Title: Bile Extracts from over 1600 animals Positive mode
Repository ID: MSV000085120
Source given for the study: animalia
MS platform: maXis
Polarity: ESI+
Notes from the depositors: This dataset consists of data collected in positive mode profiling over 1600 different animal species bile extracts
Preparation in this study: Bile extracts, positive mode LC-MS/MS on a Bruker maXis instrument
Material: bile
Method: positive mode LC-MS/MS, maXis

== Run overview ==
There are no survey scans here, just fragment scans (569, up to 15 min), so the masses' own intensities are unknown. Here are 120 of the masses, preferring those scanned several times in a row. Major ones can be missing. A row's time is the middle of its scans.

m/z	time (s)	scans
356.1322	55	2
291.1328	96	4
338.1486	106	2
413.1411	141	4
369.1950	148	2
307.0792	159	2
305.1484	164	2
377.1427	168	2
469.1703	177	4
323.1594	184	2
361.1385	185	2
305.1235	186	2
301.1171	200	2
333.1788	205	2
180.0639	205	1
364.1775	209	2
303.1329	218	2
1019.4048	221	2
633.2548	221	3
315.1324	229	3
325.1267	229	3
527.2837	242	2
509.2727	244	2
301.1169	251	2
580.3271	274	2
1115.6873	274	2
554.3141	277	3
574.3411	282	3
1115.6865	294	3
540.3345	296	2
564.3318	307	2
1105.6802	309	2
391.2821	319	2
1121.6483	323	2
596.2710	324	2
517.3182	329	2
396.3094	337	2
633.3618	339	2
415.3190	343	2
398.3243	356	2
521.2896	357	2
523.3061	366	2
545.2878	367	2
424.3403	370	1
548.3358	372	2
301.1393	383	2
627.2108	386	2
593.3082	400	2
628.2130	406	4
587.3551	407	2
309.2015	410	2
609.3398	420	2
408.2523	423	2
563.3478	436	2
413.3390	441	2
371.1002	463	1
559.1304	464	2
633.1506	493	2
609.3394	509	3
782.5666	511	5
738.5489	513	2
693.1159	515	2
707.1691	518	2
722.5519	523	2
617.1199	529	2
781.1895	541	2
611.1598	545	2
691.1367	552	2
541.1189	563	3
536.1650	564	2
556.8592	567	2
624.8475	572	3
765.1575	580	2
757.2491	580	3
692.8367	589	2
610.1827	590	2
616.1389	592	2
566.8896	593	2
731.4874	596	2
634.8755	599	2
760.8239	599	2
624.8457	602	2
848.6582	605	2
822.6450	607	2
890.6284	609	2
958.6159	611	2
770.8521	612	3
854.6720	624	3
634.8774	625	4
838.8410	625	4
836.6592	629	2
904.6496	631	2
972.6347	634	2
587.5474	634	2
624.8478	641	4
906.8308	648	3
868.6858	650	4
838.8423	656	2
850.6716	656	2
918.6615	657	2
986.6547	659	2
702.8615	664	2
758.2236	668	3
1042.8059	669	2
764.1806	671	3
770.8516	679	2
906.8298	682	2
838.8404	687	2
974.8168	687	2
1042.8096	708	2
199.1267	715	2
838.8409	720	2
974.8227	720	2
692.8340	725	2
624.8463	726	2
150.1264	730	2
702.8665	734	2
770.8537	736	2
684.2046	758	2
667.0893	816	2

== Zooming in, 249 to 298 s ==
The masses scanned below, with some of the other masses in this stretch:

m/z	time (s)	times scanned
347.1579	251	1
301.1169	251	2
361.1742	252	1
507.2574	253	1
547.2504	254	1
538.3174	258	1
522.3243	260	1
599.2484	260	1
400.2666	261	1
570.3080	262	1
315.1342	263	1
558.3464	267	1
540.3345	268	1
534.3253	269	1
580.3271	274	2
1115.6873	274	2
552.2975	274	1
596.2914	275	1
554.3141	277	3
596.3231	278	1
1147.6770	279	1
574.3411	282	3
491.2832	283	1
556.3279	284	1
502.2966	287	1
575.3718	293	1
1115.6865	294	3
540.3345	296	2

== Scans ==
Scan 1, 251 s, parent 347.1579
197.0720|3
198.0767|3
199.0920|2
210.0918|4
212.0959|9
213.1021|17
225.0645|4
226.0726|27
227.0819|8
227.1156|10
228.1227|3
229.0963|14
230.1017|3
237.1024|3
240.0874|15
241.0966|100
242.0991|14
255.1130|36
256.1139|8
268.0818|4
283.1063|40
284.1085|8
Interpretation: Likely formula C18H22N2O5 ([M+H]+, ion C18H23N2O5+). Estimated probability 0.95.
Peak formulas, by exact mass:
  283.1063 C16H15N2O3+
  255.1130 C15H15N2O2+ (C3H8O3 lost)
  241.0966 C14H13N2O2+
  240.0874 C11H14NO5+
  229.0963 C13H13N2O2+
  227.1156 C14H15N2O+
  227.0819 C13H11N2O2+
  213.1021 C13H13N2O+

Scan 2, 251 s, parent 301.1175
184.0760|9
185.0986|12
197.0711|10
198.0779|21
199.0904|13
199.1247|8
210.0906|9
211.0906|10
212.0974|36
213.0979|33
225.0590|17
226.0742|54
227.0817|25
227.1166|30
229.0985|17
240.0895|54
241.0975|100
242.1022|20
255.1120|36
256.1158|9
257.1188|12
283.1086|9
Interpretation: Likely formula C16H16N2O4 ([M+H]+, ion C16H17N2O4+). Estimated probability 0.74.
Peak formulas, by exact mass:
  283.1086 C16H15N2O3+ (H2O lost)
  255.1120 C15H15N2O2+ (CH2O2 lost)
  241.0975 C14H13N2O2+ (C2H4O2 lost)
  229.0985 C13H13N2O2+ (C3H4O2 lost)
  227.1166 C14H15N2O+ (C2H2O3 lost)
  227.0817 C13H11N2O2+ (C3H6O2 lost)
  210.0906 C14H12NO+ (C2H5NO3 lost)
  197.0711 C12H9N2O+
  184.0760 C12H10NO+

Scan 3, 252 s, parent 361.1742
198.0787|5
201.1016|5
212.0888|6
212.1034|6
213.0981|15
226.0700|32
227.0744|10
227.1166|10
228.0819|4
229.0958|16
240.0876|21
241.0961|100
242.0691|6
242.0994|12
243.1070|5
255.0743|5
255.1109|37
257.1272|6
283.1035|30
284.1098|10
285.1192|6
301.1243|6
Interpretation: Likely formula C19H24N2O5 ([M+H]+, ion C19H25N2O5+). Estimated probability 0.89.
Peak formulas, by exact mass:
  257.1272 C15H17N2O2+
  255.1109 C15H15N2O2+
  241.0961 C14H13N2O2+
  240.0876 C11H14NO5+
  229.0958 C13H13N2O2+
  228.0819 C17H10N+
  227.1166 C14H15N2O+
  226.0700 C10H12NO5+
  201.1016 C12H13N2O+

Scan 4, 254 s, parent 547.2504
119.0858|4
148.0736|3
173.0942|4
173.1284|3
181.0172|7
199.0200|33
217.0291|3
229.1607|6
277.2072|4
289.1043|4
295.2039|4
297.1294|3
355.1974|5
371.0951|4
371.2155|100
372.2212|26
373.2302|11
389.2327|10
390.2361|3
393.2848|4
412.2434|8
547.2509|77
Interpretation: Tentative composition C27H40NaO10+. Estimated probability 0.77.
Peak formulas, by exact mass:
  547.2509 C27H40NaO10+ precursor
  389.2327 C23H33O5+
  373.2302 C21H34NaO4+
  371.2155 C21H32NaO4+
  355.1974 C15H31O9+
  199.0200 C6H8NaO6+
  119.0858 C9H11+

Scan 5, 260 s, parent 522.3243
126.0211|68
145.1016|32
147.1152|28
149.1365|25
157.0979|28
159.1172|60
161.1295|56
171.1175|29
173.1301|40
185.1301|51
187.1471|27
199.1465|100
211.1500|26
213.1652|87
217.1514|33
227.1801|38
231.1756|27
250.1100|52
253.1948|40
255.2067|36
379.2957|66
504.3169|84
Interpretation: Level 3: related to the [M+H-2H2O]+ ion of taurohyocholic acid, CC(CCC(=O)NCCS(=O)(=O)O)C1CCC2C3C(O)C(O)C4CC(O)CCC4(C)C3CCC12C, with +C3H6 (+42.0470 Da). That gives C29H48NO5S+. The link is tentative.
Peak formulas, by exact mass:
  504.3169 C29H46NO4S+ (H2O lost)
  379.2957 C27H39O+
  253.1948 C19H25+
  250.1100 C10H20NO4S+
  213.1652 C13H25S+
  211.1500 C13H23S+
  199.1465 C15H19+
  187.1471 C14H19+
  185.1301 C14H17+
  171.1175 C13H15+
  159.1172 C12H15+
  147.1152 C11H15+
  145.1016 C11H13+
  126.0211 C2H8NO3S+

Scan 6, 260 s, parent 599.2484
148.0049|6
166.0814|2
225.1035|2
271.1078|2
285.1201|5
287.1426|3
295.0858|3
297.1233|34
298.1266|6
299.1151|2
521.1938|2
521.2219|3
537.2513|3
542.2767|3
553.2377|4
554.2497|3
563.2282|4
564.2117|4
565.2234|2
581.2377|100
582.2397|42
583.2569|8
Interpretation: Likely formula C33H34N4O7 ([M+H]+, ion C33H35N4O7+). Estimated probability 0.85. Likely class: Tetrapyrroles and derivatives.
Peak formulas, by exact mass:
  581.2377 C33H33N4O6+ (H2O lost)
  564.2117 C33H30N3O6+ (H2O + NH3 lost)
  563.2282 C33H31N4O5+ (2 H2O lost)
  553.2377 C32H33N4O5+ (CH2O2 lost)
  297.1233 C17H17N2O3+

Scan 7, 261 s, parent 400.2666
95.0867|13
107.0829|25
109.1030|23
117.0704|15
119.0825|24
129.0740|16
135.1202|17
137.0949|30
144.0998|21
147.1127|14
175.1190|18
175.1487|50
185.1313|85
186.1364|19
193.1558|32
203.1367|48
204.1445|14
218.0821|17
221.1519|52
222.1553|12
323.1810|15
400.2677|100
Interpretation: By mass alone: 117.0704 C9H9+, 95.0867 C7H11+.

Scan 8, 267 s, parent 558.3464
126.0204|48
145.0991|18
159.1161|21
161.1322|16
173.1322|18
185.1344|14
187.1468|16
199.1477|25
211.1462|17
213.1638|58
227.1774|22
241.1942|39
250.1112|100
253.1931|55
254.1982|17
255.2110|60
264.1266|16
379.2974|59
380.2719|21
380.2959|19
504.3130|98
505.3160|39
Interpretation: Tentatively CC(CCCC(C)C1CCC2C3C(O)CC4CC(O)CCC4(C)C3CC(O)C12C)C(=O)NCCS(=O)(=O)O or a related isomer (C29H51NO7S, [M+H]+). Estimated probability 0.51. Likely class: Steroids and steroid derivatives.
Candidates for C29H51NO7S [M+H]+, with the chance of each:
  CC(CCCC(C)C1CCC2C3C(O)CC4CC(O)CCC4(C)C3CC(O)C12C)C(=O)NCCS(=O)(=O)O: 27%
  CC(CCCC(C)C1C(O)CC2C3C(O)CC4CC(O)CCC4(C)C3CCC21C)C(=O)NCCS(=O)(=O)O (in silico): 6%
  CC(CCCC(C)C1CCC2C3C(O)CC4CC(O)CC(O)C4(C)C3CCC12C)C(=O)NCCS(=O)(=O)O: 5%
  other: 62%
Peak formulas, by exact mass:
  504.3130 C29H46NO4S+ (3 H2O lost)
  379.2974 C27H39O+
  264.1266 C11H22NO4S+
  253.1931 C19H25+
  250.1112 C10H20NO4S+
  241.1942 C18H25+
  227.1774 C17H23+
  213.1638 C16H21+
  211.1462 C16H19+
  199.1477 C15H19+
  187.1468 C14H19+
  185.1344 C11H21S+
  173.1322 C13H17+
  161.1322 C12H17+
  159.1161 C12H15+
  126.0204 C2H8NO3S+

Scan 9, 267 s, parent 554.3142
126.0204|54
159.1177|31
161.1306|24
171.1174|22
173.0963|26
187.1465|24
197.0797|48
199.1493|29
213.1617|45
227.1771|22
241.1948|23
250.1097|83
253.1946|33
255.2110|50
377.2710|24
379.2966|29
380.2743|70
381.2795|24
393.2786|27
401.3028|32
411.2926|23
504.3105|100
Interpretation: Tentative composition C29H48NO7S+. A better scan would help confirm this. Estimated probability 0.75.
Peak formulas, by exact mass:
  411.2926 C24H43O3S+
  401.3028 C26H41O3+
  379.2966 C27H39O+
  377.2710 C20H41O4S+
  253.1946 C19H25+
  250.1097 C10H20NO4S+
  241.1948 C18H25+
  227.1771 C17H23+
  213.1617 C16H21+
  197.0797 C10H13O4+
  187.1465 C14H19+
  173.0963 C12H13O+
  171.1174 C13H15+
  161.1306 C12H17+
  159.1177 C12H15+
  126.0204 C2H8NO3S+

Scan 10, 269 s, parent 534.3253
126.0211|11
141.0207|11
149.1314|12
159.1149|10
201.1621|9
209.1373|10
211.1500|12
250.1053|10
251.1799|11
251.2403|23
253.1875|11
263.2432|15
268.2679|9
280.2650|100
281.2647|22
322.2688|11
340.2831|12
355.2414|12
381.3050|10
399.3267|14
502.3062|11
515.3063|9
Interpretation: Tentative composition C26H48NO10+. A better scan would help confirm this. Estimated probability 0.78.
Peak formulas, by exact mass:
  340.2831 C20H38NO3+
  280.2650 C18H34NO+
  251.1799 C19H23+
  250.1053 C13H16NO4+
  209.1373 C9H21O5+
  201.1621 C15H21+
  159.1149 C12H15+
  149.1314 C11H17+

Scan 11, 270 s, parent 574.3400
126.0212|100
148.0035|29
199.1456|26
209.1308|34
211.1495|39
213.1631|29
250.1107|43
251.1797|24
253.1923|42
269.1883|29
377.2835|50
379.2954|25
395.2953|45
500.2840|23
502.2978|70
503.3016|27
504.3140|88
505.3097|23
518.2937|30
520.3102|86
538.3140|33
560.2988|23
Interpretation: Likely formula C29H51NO8S ([M+H]+, ion C29H52NO8S+). Estimated probability 0.95. Likely class: Steroids and steroid derivatives.
Peak formulas, by exact mass:
  538.3140 C29H48NO6S+ (2 H2O lost)
  520.3102 C29H46NO5S+ (3 H2O lost)
  505.3097 C29H45O7+
  502.2978 C29H44NO4S+
  379.2954 C27H39O+
  269.1883 C19H25O+
  253.1923 C19H25+
  250.1107 C10H20NO4S+
  213.1631 C16H21+
  211.1495 C13H23S+
  209.1308 C16H17+
  199.1456 C15H19+
  126.0212 C2H8NO3S+

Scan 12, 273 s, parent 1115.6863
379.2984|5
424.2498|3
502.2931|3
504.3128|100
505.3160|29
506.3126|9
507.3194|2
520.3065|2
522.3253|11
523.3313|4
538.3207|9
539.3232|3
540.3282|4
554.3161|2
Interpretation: The ion is C58H103N2O14S2+. Estimated probability 0.93. Likely class: Steroids and steroid derivatives.

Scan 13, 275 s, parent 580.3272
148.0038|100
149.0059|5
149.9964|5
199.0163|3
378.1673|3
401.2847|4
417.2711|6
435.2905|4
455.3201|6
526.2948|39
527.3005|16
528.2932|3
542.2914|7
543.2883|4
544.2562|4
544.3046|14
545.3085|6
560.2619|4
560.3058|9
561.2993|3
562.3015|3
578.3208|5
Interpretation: Likely formula C29H51NO7S ([M+Na]+, ion C29H51NNaO7S+). Estimated probability 0.92. Likely class: Steroids and steroid derivatives.
Peak formulas, by exact mass:
  149.9964 C5H5NNaOS+

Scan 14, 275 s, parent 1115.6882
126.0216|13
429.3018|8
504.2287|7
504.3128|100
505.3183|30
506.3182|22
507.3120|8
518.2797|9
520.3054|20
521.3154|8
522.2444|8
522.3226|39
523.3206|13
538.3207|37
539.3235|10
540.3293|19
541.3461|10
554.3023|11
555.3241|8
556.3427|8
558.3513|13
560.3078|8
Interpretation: The ion is C58H103N2O14S2+. A better scan would help confirm this.

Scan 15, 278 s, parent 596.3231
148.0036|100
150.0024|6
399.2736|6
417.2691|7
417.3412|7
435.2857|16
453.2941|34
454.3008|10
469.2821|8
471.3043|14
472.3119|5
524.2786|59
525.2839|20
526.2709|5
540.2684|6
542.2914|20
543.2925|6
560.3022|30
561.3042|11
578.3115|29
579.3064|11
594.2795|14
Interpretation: Appears at about the same time as scan 11, and the two masses fit one molecule, C29H51NO8S, as [M+H]+ there and [M+Na]+ here. Tentatively CC(CCC(O)C(C)C(=O)NCCS(=O)(=O)O)C1CCC2C3C(O)CC4CC(O)CCC4(C)C3CC(O)C12C or a related isomer (C29H51NO8S, [M+Na]+). Estimated probability 0.66. Likely class: Steroids and steroid derivatives.
Peak formulas, by exact mass:
  578.3115 C29H49NNaO7S+ (H2O lost)
  472.3119 C25H46NO5S+
  471.3043 C27H44NaO5+
  454.3008 C25H44NO4S+
  150.0024 C3H4NO6+

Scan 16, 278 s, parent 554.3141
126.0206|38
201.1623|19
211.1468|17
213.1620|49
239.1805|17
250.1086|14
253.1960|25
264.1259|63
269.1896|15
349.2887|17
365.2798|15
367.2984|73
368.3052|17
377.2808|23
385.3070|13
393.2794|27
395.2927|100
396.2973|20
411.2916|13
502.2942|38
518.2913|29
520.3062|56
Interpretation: Tentative composition C29H48NO7S+. Estimated probability 0.77.
Peak formulas, by exact mass:
  518.2913 C29H44NO5S+ (2 H2O lost)
  385.3070 C26H41O2+
  377.2808 C27H37O+
  365.2798 C26H37O+
  269.1896 C19H25O+
  264.1259 C11H22NO4S+
  213.1620 C16H21+
  211.1468 C16H19+
  201.1623 C15H21+
  126.0206 C2H8NO3S+

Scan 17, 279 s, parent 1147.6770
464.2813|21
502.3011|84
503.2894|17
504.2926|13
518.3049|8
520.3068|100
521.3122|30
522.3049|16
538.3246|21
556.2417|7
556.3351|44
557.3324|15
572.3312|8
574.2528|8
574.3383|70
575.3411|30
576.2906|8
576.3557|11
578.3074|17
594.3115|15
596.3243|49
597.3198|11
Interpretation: Elutes with scan 15, and together they fit one molecule, C29H51NO8S, as [M+Na]+ there and [2M+H]+ here. So this ion is probably C58H103N2O16S2+.

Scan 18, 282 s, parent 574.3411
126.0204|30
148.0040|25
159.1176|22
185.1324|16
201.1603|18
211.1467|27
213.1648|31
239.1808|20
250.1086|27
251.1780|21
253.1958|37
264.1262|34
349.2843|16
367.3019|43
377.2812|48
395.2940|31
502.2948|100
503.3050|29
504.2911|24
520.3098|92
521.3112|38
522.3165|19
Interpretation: Appears at about the same time as scan 15, and the two masses fit one molecule, C29H51NO8S, as [M+Na]+ there and [M+H]+ here. The ion is then C29H52NO8S+.
Peak formulas, by exact mass:
  520.3098 C29H46NO5S+ (3 H2O lost)
  502.2948 C29H44NO4S+
  377.2812 C27H37O+
  367.3019 C23H43OS+
  349.2843 C26H37+
  264.1262 C11H22NO4S+
  251.1780 C19H23+
  211.1467 C16H19+
  185.1324 C14H17+
  159.1176 C12H15+
  126.0204 C2H8NO3S+

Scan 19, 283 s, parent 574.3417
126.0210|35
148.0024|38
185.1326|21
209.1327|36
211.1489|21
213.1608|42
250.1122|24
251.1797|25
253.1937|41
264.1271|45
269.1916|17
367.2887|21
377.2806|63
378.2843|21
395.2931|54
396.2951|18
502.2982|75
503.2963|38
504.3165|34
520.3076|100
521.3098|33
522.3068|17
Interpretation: Comes out with scan 15, and together they fit one molecule, C29H51NO8S, as [M+Na]+ there and [M+H]+ here. The ion is then C29H52NO8S+.
Peak formulas, by exact mass:
  522.3068 C25H48NO8S+ (C4H4 lost)
  520.3076 C29H46NO5S+ (3 H2O lost)
  502.2982 C29H44NO4S+
  377.2806 C27H37O+
  264.1271 C11H22NO4S+
  253.1937 C19H25+
  250.1122 C10H20NO4S+
  209.1327 C16H17+
  185.1326 C14H17+
  126.0210 C2H8NO3S+

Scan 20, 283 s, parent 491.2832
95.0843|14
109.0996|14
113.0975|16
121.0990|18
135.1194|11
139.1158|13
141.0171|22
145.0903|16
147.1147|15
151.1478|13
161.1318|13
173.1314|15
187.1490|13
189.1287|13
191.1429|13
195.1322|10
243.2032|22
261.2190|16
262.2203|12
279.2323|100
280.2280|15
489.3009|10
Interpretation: By mass alone: 151.1478 C11H19+.

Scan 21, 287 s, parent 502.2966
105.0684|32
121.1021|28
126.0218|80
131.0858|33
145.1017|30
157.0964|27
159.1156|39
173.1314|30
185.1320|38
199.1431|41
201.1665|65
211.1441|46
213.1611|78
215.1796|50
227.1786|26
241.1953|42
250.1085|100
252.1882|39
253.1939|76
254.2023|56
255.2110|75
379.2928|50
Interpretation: Tentative composition C29H44NO4S+. Possibly formed in the source. Estimated probability 0.52.
Peak formulas, by exact mass:
  253.1939 C19H25+
  227.1786 C17H23+
  215.1796 C16H23+
  213.1611 C16H21+
  201.1665 C12H25S+
  185.1320 C14H17+
  173.1314 C13H17+
  159.1156 C12H15+
  145.1017 C11H13+
  131.0858 C10H11+
  126.0218 C2H8NO3S+
  121.1021 C9H13+
  105.0684 C8H9+

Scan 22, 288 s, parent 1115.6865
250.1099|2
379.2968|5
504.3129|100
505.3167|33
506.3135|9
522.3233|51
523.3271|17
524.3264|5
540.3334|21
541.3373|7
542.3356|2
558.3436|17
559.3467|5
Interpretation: The ion is C58H103N2O14S2+.

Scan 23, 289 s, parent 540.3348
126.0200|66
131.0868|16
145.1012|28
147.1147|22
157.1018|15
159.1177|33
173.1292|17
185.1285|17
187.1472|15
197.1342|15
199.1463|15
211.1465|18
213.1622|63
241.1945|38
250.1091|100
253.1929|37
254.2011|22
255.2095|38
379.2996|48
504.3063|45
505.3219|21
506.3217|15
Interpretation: Level 3: related to the [M+H-H2O]+ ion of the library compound, CC(CCC(=O)NCCS(=O)(=O)O)C1C(O)CC2C3C(O)CC4CC(O)CCC4(C)C3CCC21C, with +C3H6 (+42.0470 Da). That gives C29H50NO6S+. The formula is firmer than the structure.
Peak formulas, by exact mass:
  255.2095 C19H27+
  253.1929 C19H25+
  250.1091 C10H20NO4S+
  241.1945 C18H25+
  213.1622 C16H21+
  211.1465 C16H19+
  199.1463 C15H19+
  187.1472 C14H19+
  159.1177 C12H15+
  157.1018 C12H13+
  145.1012 C11H13+
  126.0200 C2H8NO3S+

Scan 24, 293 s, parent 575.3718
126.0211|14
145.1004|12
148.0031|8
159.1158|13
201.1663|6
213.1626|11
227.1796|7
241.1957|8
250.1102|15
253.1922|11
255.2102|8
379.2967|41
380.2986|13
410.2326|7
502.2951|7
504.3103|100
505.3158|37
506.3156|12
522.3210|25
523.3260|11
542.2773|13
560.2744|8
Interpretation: Likely formula C29H51NO7S ([M+NH4]+, ion C29H55N2O7S+). Estimated probability 0.97. Likely class: Steroids and steroid derivatives.
Candidates for C29H51NO7S [M+NH4]+, with the chance of each:
  CC(CCCC(C)C1CCC2C3C(O)CC4CC(O)CCC4(C)C3CC(O)C12C)C(=O)NCCS(=O)(=O)O: 47%
  other: 53%
Peak formulas, by exact mass:
  522.3210 C29H48NO5S+ (2 H2O + NH3 lost)
  504.3103 C29H46NO4S+
  255.2102 C19H27+
  250.1102 C10H20NO4S+
  227.1796 C17H23+
  213.1626 C16H21+
  201.1663 C12H25S+
  159.1158 C12H15+
  145.1004 C11H13+
  126.0211 C2H8NO3S+

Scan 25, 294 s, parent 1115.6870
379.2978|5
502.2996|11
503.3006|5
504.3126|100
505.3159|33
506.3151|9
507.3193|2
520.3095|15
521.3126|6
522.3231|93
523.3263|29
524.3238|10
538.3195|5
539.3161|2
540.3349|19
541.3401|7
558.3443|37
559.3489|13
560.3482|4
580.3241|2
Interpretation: Comes out with scan 24, and together they fit one molecule, C29H51NO7S, as [M+NH4]+ there and [2M+H]+ here. So this ion is probably C58H103N2O14S2+.

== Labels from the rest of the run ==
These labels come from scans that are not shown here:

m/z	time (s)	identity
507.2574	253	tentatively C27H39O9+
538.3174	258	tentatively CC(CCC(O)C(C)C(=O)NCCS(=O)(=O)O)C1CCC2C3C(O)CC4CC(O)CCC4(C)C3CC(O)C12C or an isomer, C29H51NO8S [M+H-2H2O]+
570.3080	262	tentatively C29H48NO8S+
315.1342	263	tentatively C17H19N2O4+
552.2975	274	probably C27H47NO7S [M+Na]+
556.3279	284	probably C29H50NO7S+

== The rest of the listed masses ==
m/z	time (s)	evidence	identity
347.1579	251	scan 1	probably C18H22N2O5 [M+H]+
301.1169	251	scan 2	probably C16H16N2O4 [M+H]+
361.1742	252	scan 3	probably C19H24N2O5 [M+H]+
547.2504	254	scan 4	tentatively C27H40NaO10+
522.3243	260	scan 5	C29H48NO5S+
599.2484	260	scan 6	probably C33H34N4O7 [M+H]+
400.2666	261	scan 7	unlabelled
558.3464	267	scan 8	tentatively CC(CCCC(C)C1CCC2C3C(O)CC4CC(O)CCC4(C)C3CC(O)C12C)C(=O)NCCS(=O)(=O)O or an isomer, C29H51NO7S [M+H]+
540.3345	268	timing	probably [M+H-H2O]+ of the molecule that gives 558.3464 (C29H51NO7S)
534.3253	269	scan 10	tentatively C26H48NO10+
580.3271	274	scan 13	probably C29H51NO7S [M+Na]+
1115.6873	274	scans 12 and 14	C58H103N2O14S2+
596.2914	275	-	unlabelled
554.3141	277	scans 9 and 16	tentatively C29H48NO7S+
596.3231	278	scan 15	tentatively CC(CCC(O)C(C)C(=O)NCCS(=O)(=O)O)C1CCC2C3C(O)CC4CC(O)CCC4(C)C3CC(O)C12C or an isomer, C29H51NO8S [M+Na]+
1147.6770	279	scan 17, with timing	probably [2M+H]+ of the molecule that gives 596.3231 (C29H51NO8S)
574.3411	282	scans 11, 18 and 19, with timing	probably [M+H]+ of the molecule that gives 596.3231 (C29H51NO8S)
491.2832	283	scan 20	unlabelled
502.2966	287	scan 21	tentatively C29H44NO4S+
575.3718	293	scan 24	probably C29H51NO7S [M+NH4]+
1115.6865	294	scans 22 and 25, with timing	probably [2M+H]+ of the molecule that gives 575.3718 (C29H51NO7S)
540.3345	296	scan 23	C29H50NO6S+

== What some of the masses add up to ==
- At 267 s, 2 masses probably come from one molecule, tentatively CC(CCCC(C)C1CCC2C3C(O)CC4CC(O)CCC4(C)C3CC(O)C12C)C(=O)NCCS(=O)(=O)O or an isomer (C29H51NO7S): 558.3464 [M+H]+ and 540.3345 [M+H-H2O]+.
- At 278 s, 3 masses probably come from one molecule, tentatively CC(CCC(O)C(C)C(=O)NCCS(=O)(=O)O)C1CCC2C3C(O)CC4CC(O)CCC4(C)C3CC(O)C12C or an isomer (C29H51NO8S): 596.3231 [M+Na]+, 574.3411 [M+H]+ and 1147.6770 [2M+H]+.
- At 293 s, 2 masses probably come from one molecule, C29H51NO7S: 575.3718 [M+NH4]+ and 1115.6865 [2M+H]+.